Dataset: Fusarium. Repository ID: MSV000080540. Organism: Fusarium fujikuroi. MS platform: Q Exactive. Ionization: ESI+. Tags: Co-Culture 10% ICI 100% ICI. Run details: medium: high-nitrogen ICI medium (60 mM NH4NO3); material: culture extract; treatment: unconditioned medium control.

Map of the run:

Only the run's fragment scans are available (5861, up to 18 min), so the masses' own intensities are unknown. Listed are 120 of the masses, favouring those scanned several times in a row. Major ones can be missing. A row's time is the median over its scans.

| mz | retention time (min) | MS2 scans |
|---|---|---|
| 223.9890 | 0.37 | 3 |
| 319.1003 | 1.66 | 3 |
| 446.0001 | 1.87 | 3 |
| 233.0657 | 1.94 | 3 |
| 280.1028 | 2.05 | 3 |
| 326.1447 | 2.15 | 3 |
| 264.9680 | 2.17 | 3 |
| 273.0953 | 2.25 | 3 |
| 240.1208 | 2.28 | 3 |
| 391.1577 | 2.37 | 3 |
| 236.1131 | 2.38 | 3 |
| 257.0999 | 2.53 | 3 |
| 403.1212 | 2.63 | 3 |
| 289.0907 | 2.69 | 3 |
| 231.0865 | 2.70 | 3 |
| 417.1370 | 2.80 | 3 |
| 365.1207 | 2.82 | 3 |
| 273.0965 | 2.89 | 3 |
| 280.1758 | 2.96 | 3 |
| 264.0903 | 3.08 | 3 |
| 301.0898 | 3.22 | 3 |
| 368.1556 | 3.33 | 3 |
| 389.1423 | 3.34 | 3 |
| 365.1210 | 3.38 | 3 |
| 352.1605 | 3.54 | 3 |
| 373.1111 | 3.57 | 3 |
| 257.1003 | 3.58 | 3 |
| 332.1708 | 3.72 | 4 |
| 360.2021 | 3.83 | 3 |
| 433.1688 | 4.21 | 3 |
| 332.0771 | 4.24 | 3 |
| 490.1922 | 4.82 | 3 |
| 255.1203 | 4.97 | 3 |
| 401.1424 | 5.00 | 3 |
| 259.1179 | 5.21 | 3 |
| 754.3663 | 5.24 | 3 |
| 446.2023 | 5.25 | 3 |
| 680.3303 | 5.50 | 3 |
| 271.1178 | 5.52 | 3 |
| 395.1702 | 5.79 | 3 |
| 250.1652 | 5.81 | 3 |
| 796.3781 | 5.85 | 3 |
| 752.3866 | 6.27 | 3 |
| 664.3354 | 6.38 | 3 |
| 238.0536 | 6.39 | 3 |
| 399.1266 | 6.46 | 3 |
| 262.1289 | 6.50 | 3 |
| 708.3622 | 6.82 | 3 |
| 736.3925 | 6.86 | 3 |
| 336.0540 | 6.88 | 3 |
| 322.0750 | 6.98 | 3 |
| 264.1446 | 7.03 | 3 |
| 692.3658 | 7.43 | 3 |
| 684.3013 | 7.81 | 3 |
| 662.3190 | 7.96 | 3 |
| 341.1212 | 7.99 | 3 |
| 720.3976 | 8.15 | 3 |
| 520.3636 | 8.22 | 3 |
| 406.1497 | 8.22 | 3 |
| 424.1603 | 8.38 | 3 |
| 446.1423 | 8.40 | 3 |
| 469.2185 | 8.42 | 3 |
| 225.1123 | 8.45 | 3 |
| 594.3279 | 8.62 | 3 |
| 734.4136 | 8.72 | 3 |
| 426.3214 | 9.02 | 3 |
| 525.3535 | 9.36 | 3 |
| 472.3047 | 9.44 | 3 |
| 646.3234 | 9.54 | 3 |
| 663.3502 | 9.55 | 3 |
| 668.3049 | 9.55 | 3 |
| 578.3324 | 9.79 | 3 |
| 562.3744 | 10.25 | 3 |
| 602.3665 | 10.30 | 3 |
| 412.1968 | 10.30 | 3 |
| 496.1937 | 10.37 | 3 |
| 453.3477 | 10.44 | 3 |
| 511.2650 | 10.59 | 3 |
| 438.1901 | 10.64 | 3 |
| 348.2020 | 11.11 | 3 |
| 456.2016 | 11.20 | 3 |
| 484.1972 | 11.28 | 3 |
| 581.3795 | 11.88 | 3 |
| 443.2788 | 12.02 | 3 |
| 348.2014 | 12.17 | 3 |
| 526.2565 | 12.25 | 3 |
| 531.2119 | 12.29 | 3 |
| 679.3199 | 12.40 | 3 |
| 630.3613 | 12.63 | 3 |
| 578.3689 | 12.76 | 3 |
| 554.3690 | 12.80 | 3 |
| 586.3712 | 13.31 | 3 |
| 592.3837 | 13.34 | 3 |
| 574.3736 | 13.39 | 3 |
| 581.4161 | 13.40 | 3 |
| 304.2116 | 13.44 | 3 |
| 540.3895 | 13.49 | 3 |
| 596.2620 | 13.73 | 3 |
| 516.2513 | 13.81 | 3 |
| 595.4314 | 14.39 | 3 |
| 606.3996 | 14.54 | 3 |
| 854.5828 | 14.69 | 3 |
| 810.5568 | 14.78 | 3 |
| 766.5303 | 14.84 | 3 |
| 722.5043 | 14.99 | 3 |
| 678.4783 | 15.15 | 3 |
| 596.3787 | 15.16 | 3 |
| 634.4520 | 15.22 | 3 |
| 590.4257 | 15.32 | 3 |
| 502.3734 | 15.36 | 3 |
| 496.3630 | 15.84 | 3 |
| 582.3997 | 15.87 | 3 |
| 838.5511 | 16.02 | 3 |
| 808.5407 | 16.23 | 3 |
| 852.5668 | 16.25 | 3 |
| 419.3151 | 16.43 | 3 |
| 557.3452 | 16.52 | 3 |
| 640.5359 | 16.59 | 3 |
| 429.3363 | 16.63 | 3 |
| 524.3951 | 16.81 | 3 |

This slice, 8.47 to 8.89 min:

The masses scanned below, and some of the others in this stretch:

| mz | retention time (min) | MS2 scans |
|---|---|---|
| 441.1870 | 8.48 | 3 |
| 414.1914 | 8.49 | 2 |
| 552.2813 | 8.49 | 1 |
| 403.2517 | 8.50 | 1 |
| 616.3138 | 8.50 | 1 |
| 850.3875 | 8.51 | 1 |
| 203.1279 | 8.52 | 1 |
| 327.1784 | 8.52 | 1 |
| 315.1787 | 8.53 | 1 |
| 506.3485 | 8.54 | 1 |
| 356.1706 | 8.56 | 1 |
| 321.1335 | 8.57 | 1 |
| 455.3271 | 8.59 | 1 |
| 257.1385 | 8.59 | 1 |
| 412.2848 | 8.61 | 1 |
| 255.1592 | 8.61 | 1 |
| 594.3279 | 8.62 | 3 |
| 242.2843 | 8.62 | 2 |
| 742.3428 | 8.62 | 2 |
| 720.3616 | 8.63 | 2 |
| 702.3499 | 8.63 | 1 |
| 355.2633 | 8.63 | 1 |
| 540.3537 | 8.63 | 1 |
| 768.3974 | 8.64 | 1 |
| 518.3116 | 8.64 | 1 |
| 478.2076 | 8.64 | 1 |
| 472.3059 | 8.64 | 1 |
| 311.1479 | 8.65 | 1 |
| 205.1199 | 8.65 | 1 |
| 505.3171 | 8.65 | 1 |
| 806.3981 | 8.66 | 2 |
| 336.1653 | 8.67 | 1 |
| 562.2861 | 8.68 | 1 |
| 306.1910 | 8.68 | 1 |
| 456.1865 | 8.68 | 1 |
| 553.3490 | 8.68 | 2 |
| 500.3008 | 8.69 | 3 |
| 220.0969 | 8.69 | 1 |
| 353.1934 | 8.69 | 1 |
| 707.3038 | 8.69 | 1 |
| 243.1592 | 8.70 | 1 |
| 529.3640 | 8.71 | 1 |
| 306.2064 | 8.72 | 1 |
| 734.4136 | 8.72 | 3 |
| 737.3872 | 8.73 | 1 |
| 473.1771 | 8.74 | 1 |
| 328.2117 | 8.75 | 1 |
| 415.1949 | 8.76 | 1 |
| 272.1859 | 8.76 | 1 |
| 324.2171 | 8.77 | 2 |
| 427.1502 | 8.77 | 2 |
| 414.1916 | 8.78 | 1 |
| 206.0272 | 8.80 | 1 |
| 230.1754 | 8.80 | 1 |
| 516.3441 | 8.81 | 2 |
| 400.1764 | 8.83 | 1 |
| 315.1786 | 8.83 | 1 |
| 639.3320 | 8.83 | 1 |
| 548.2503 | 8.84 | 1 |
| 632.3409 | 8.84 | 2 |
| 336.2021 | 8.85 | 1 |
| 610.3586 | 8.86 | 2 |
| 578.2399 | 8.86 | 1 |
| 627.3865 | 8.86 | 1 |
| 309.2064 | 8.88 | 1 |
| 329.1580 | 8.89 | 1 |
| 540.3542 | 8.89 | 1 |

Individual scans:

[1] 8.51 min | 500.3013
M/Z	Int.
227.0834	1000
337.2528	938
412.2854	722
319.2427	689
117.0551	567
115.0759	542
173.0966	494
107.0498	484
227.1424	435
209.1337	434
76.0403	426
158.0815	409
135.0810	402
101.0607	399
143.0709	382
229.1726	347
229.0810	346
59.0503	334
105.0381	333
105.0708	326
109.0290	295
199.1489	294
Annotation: Fragments with one fitting formula: 158.0815 C7H12NO3+, 117.0551 C5H9O3+, 115.0759 C6H11O2+, 107.0498 C7H7O+, 76.0403 C2H6NO2+. Formula: undetermined. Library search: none.

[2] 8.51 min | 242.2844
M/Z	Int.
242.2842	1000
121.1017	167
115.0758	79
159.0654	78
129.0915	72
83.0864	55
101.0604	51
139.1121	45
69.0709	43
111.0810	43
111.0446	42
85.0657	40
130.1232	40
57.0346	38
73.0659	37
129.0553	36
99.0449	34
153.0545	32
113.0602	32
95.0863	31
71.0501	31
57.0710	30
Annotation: Fragment formulas: 83.0864 C6H11+, 69.0709 C5H9+. Tentative composition C16H36N+.

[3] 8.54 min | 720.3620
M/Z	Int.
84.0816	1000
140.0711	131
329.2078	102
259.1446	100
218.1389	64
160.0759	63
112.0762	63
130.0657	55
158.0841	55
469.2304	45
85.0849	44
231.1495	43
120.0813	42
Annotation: Fragments with one fitting formula: 140.0711 C7H10NO2+, 130.0657 C9H8N+, 112.0762 C6H10NO+, 84.0816 C5H10N+. Commonly read as 84.0816 (lysine or pipecolate immonium), though other structures fit. Formula: undetermined. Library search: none.

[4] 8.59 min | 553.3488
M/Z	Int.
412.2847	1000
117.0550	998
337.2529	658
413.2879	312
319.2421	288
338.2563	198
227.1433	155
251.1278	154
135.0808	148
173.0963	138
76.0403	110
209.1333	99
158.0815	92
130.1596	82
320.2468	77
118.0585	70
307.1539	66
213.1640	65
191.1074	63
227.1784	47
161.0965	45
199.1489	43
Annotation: Tentative composition C29H49N2O8+. Another ion of the same compound would help confirm this. (p = 0.70)

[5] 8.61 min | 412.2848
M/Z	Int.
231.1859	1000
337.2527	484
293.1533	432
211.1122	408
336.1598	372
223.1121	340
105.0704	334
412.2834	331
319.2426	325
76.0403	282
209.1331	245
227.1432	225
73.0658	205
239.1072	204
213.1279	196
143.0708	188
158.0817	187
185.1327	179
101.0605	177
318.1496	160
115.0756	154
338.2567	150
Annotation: Neutral losses: C2H5NO2 to 337.2527. Tentative composition C26H38NO3+. Possibly formed in the source. (p = 0.73)

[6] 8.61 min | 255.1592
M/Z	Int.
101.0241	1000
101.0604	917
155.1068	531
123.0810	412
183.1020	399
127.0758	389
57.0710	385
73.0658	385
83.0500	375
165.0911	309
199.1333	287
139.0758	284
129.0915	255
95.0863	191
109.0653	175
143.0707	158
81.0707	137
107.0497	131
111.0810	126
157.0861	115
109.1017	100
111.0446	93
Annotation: Neutral losses: C6H10O4 to 109.1017. Likely formula C14H22O4 ([M+H]+, ion C14H23O4+). (p = 0.80)

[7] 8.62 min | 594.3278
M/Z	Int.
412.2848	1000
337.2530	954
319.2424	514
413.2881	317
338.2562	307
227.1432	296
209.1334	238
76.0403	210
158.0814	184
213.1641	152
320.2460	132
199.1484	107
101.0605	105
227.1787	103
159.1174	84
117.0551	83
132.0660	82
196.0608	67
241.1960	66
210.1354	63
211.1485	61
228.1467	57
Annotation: Fragments with one fitting formula: 159.1174 C12H15+, 132.0660 C5H10NO3+, 117.0551 C5H9O3+, 101.0605 C5H9O2+. Formula: undetermined. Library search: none.

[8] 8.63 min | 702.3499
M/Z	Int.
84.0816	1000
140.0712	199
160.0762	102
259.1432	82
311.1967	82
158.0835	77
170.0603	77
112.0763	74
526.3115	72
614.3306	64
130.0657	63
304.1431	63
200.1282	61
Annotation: Ranked ion formulas (unconfirmed): C41H47F3N3O4+, score 0.84. If right, neutral C41H46F3N3O4, [M+H]+. Assuming C41H47F3N3O4+: fragment formulas: 311.1967 C16H27N2O4+, 259.1432 C13H18F3N2+, 170.0603 C11H8NO+, 160.0762 C10H10NO+, 112.0763 C6H10NO+, 84.0816 C5H10N+. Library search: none.

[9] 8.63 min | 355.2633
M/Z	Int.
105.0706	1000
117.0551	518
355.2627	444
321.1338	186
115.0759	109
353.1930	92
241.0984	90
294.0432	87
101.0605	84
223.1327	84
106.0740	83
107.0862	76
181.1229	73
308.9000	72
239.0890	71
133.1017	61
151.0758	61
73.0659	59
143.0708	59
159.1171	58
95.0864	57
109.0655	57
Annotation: Assigned product ions: 115.0759 C6H11O2+, 107.0862 C8H11+, 105.0706 C8H9+, 101.0605 C5H9O2+. Tentative composition C24H35O2+. (p = 0.72)

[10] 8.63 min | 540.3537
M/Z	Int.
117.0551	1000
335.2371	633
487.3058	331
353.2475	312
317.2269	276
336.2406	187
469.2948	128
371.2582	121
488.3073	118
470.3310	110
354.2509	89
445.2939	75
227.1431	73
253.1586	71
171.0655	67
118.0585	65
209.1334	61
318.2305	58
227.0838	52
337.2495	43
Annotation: Peaks explained: 487.3058 C29H43O6+, 469.2948 C29H41O5+, 445.2939 C27H41O5+, 253.1586 C18H21O+, 227.1431 C16H19O+, 117.0551 C5H9O3+. Likely formula C29H46O8 ([M+NH4]+, ion C29H50NO8+).

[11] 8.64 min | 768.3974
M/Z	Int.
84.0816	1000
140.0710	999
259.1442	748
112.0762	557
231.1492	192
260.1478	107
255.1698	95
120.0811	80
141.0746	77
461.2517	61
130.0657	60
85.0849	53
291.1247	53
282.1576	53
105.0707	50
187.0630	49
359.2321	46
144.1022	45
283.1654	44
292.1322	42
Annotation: Fragments with one fitting formula: 140.0710 C7H10NO2+, 130.0657 C9H8N+, 120.0811 C8H10N+, 112.0762 C6H10NO+, 84.0816 C5H10N+. Commonly read as 84.0816 (lysine or pipecolate immonium), though other structures fit. Formula: undetermined. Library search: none.

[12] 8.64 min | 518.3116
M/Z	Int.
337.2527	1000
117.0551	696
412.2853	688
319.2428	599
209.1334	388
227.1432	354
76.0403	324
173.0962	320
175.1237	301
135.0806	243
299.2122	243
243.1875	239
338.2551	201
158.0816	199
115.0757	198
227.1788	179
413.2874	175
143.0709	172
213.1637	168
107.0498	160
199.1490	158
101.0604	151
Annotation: Fragments with one fitting formula: 158.0816 C7H12NO3+, 117.0551 C5H9O3+, 115.0757 C6H11O2+, 107.0498 C7H7O+, 76.0403 C2H6NO2+. Formula: undetermined. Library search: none.

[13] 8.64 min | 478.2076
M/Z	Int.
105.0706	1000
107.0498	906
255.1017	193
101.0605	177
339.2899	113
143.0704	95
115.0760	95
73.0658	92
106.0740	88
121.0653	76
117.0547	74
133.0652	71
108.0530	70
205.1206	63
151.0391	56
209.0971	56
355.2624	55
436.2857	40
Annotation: Fragments with one fitting formula: 115.0760 C6H11O2+, 107.0498 C7H7O+, 105.0706 C8H9+, 101.0605 C5H9O2+, 73.0658 C4H9O+. Formula: undetermined. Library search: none.

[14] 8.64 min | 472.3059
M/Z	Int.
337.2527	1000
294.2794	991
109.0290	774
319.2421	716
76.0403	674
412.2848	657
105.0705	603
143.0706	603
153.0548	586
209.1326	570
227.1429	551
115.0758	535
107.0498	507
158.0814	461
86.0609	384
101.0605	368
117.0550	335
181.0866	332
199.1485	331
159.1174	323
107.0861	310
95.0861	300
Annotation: Neutral losses: C2H4O2 to 412.2848. Likely formula C28H45NO7 ([M+H-2H2O]+, ion C28H42NO5+). (p = 0.84) Likely class: Steroids and steroid derivatives.

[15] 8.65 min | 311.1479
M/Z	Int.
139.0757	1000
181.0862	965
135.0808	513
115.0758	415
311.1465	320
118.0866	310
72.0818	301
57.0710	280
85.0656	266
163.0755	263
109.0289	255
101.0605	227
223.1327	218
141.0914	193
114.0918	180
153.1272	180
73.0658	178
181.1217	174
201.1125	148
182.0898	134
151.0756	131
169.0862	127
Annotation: Tentative composition C14H24NaO6+. Another ion of the same compound would help confirm this. (p = 0.67)

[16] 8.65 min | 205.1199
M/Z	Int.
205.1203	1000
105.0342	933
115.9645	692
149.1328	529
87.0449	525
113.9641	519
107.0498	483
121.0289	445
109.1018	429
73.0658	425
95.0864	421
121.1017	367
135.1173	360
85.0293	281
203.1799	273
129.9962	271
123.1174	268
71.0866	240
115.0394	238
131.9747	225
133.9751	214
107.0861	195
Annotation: Fragments with one fitting formula: 149.1328 C11H17+, 121.1017 C9H13+, 109.1018 C8H13+, 95.0864 C7H11+, 87.0449 C4H7O2+. Formula: undetermined. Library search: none.

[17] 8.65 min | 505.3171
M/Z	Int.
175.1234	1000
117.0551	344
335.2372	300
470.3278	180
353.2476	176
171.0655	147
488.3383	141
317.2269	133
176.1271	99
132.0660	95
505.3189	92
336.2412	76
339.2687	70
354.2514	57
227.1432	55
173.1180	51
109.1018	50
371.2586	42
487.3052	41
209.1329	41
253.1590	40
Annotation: Elutes with scan 10, and the two masses fit one molecule, C29H46O8, as [M+NH4]+ there and [M+H-H2O]+ here. Going by this scan only: Fragments with one fitting formula: 173.1180 C9H17O3+, 132.0660 C5H10NO3+, 117.0551 C5H9O3+. Formula: undetermined. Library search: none.

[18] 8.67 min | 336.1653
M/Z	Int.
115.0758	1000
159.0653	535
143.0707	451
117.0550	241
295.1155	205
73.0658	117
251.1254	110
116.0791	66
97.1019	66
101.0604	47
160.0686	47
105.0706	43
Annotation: Fragments: 159.0653 C7H11O4+, 115.0758 C6H11O2+. Likely formula C14H22O8 ([M+NH4]+, ion C14H26NO8+). (p = 0.94)

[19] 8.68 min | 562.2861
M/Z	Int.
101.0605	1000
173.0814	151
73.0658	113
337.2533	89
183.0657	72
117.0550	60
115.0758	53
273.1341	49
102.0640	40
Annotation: Ranked ion formulas (unconfirmed): C26H44NO12+, score 0.62. Assuming C26H44NO12+: assigned ions: 173.0814 C8H13O4+, 101.0605 C5H9O2+, 73.0658 C4H9O+. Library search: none.

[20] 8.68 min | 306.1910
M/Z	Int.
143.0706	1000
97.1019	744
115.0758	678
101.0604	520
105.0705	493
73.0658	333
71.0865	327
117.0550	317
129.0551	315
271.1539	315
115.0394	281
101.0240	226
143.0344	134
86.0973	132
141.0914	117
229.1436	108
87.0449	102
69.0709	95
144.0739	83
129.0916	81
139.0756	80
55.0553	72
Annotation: Neutral losses: H2O + NH3 to 271.1539. Assigned product ions: 115.0758 C6H11O2+, 105.0705 C8H9+, 101.0604 C5H9O2+, 97.1019 C7H13+, 73.0658 C4H9O+, 71.0865 C5H11+. Tentative composition C14H28NO6+. (p = 0.81)

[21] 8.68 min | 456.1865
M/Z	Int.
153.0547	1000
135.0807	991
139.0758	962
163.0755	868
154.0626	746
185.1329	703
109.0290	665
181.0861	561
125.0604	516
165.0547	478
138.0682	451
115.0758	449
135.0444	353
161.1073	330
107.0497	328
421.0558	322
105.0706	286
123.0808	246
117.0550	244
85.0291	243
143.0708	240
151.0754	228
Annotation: Tentative composition C21H30NO10+. The call may need more than this one scan. (p = 0.73)

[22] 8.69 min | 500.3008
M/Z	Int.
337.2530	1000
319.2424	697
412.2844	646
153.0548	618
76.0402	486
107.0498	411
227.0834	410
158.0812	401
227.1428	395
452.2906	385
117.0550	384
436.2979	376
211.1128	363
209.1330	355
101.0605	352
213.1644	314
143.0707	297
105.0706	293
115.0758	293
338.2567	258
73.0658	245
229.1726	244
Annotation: Fragments with one fitting formula: 117.0550 C5H9O3+, 107.0498 C7H7O+, 105.0706 C8H9+, 101.0605 C5H9O2+, 76.0402 C2H6NO2+. Formula: undetermined. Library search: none.

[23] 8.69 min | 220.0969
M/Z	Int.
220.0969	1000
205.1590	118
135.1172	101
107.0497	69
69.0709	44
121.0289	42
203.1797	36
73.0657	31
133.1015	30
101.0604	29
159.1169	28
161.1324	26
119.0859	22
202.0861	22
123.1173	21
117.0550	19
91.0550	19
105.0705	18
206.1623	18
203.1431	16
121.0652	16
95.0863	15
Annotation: Neutral losses: H2O to 202.0861, C5H7NO3 to 91.0550. Assigned product ions: 121.0289 C7H5O2+, 107.0497 C7H7O+, 73.0657 C4H9O+, 69.0709 C5H9+. Tentative composition C12H14NO3+.

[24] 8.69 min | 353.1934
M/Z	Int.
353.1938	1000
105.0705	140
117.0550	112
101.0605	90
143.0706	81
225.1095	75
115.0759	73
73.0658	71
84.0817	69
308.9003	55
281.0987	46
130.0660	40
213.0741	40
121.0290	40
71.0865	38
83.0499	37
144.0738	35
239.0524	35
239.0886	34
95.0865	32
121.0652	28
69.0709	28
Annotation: Fragments with one fitting formula: 117.0550 C5H9O3+, 115.0759 C6H11O2+, 105.0705 C8H9+, 101.0605 C5H9O2+, 84.0817 C5H10N+. Commonly read as 84.0817 (lysine or pipecolate immonium), though other structures fit. Formula: undetermined. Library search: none.

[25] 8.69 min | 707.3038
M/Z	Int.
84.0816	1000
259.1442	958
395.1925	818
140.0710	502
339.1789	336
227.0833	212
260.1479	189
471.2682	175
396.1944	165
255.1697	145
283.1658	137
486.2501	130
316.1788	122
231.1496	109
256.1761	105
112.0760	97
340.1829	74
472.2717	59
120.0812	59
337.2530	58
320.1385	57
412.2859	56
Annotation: Fragments with one fitting formula: 140.0710 C7H10NO2+, 120.0812 C8H10N+, 112.0760 C6H10NO+, 84.0816 C5H10N+. Commonly read as 84.0816 (lysine or pipecolate immonium), though other structures fit. Formula: undetermined. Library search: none.

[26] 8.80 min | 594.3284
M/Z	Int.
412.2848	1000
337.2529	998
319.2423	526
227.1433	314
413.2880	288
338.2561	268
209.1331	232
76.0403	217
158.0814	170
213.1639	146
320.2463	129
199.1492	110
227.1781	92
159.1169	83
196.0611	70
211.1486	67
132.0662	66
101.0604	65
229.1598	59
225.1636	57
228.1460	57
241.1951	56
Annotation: Fragments with one fitting formula: 159.1169 C12H15+, 132.0662 C5H10NO3+, 101.0604 C5H9O2+. Formula: undetermined. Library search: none.

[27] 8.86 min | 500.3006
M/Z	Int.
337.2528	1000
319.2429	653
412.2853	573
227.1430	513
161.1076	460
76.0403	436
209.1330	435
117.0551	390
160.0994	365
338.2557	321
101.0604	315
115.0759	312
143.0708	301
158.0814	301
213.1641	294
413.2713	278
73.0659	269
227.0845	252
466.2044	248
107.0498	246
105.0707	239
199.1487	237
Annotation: Fragments with one fitting formula: 161.1076 C10H13N2+, 117.0551 C5H9O3+, 115.0759 C6H11O2+, 101.0604 C5H9O2+, 76.0403 C2H6NO2+. Formula: undetermined. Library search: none.

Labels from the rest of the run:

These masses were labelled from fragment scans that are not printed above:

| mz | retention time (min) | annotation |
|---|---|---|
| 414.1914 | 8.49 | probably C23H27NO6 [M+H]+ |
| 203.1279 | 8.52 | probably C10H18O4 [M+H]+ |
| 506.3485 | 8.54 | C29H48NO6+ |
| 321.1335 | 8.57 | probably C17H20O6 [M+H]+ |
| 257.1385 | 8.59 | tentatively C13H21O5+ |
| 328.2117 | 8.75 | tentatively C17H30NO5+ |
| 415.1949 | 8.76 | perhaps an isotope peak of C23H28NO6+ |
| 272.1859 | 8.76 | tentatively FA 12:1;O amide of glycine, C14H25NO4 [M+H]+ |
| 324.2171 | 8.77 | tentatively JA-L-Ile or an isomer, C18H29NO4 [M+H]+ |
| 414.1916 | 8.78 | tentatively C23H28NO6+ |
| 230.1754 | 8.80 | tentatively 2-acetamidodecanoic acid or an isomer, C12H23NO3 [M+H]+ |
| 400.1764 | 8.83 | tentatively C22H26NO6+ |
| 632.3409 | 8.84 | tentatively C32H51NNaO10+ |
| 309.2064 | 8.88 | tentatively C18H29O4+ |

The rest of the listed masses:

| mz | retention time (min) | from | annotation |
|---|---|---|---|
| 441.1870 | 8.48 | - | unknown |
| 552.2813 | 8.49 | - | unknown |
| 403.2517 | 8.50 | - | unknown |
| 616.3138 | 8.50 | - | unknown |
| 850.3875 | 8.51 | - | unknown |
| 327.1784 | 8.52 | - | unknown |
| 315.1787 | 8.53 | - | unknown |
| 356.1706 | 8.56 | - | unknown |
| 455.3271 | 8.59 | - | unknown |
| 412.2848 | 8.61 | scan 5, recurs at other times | tentatively C26H38NO3+ (perhaps background, or a peak's tail) |
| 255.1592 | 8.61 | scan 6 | probably C14H22O4 [M+H]+ |
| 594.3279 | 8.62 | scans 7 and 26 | unknown |
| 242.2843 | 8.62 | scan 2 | tentatively C16H36N+ |
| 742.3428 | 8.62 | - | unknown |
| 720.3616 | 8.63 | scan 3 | unknown |
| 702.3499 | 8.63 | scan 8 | unknown |
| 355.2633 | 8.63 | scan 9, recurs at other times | tentatively C24H35O2+ (perhaps background, or a peak's tail) |
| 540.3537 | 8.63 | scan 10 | probably C29H46O8 [M+NH4]+ |
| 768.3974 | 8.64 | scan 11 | unknown |
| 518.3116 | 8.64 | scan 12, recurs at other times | unknown (perhaps background, or a peak's tail) |
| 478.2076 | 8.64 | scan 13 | unknown |
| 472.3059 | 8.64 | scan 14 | probably C28H45NO7 [M+H-2H2O]+ |
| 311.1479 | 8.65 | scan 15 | tentatively C14H24NaO6+ |
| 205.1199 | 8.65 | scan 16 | unknown |
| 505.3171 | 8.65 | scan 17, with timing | probably [M+H-H2O]+ of the molecule that gives 540.3537 (C29H46O8) |
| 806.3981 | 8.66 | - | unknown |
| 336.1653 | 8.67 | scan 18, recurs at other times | probably C14H22O8 [M+NH4]+ (perhaps background, or a peak's tail) |
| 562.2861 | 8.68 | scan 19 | unknown |
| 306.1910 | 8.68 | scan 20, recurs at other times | tentatively C14H28NO6+ (perhaps background, or a peak's tail) |
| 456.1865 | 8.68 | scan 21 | tentatively C21H30NO10+ |
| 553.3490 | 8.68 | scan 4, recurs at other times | tentatively C29H49N2O8+ (perhaps background, or a peak's tail) |
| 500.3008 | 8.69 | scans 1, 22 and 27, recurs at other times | unknown (perhaps background, or a peak's tail) |
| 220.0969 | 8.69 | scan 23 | tentatively C12H14NO3+ |
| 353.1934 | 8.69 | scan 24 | unknown |
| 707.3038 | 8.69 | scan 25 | unknown |
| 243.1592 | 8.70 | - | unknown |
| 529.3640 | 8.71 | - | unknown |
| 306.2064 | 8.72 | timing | probably [M+H-H2O]+ of the molecule that gives 324.2171 (tentatively JA-L-Ile or an isomer) |
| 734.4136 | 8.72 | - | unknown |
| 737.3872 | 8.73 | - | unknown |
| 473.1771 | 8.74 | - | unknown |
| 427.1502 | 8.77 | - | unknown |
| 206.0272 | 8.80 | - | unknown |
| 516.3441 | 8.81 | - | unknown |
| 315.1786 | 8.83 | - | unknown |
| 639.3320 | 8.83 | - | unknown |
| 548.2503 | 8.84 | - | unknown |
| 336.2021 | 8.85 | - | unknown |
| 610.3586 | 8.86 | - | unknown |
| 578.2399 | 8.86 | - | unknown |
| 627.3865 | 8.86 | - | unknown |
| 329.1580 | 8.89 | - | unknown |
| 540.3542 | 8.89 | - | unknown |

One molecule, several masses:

- At 8.63 min, 2 masses probably come from one molecule, C29H46O8: 540.3537 [M+NH4]+ and 505.3171 [M+H-H2O]+.
- At 8.77 min, 2 masses probably come from one molecule, tentatively JA-L-Ile or an isomer (C18H29NO4): 324.2171 [M+H]+ and 306.2064 [M+H-H2O]+.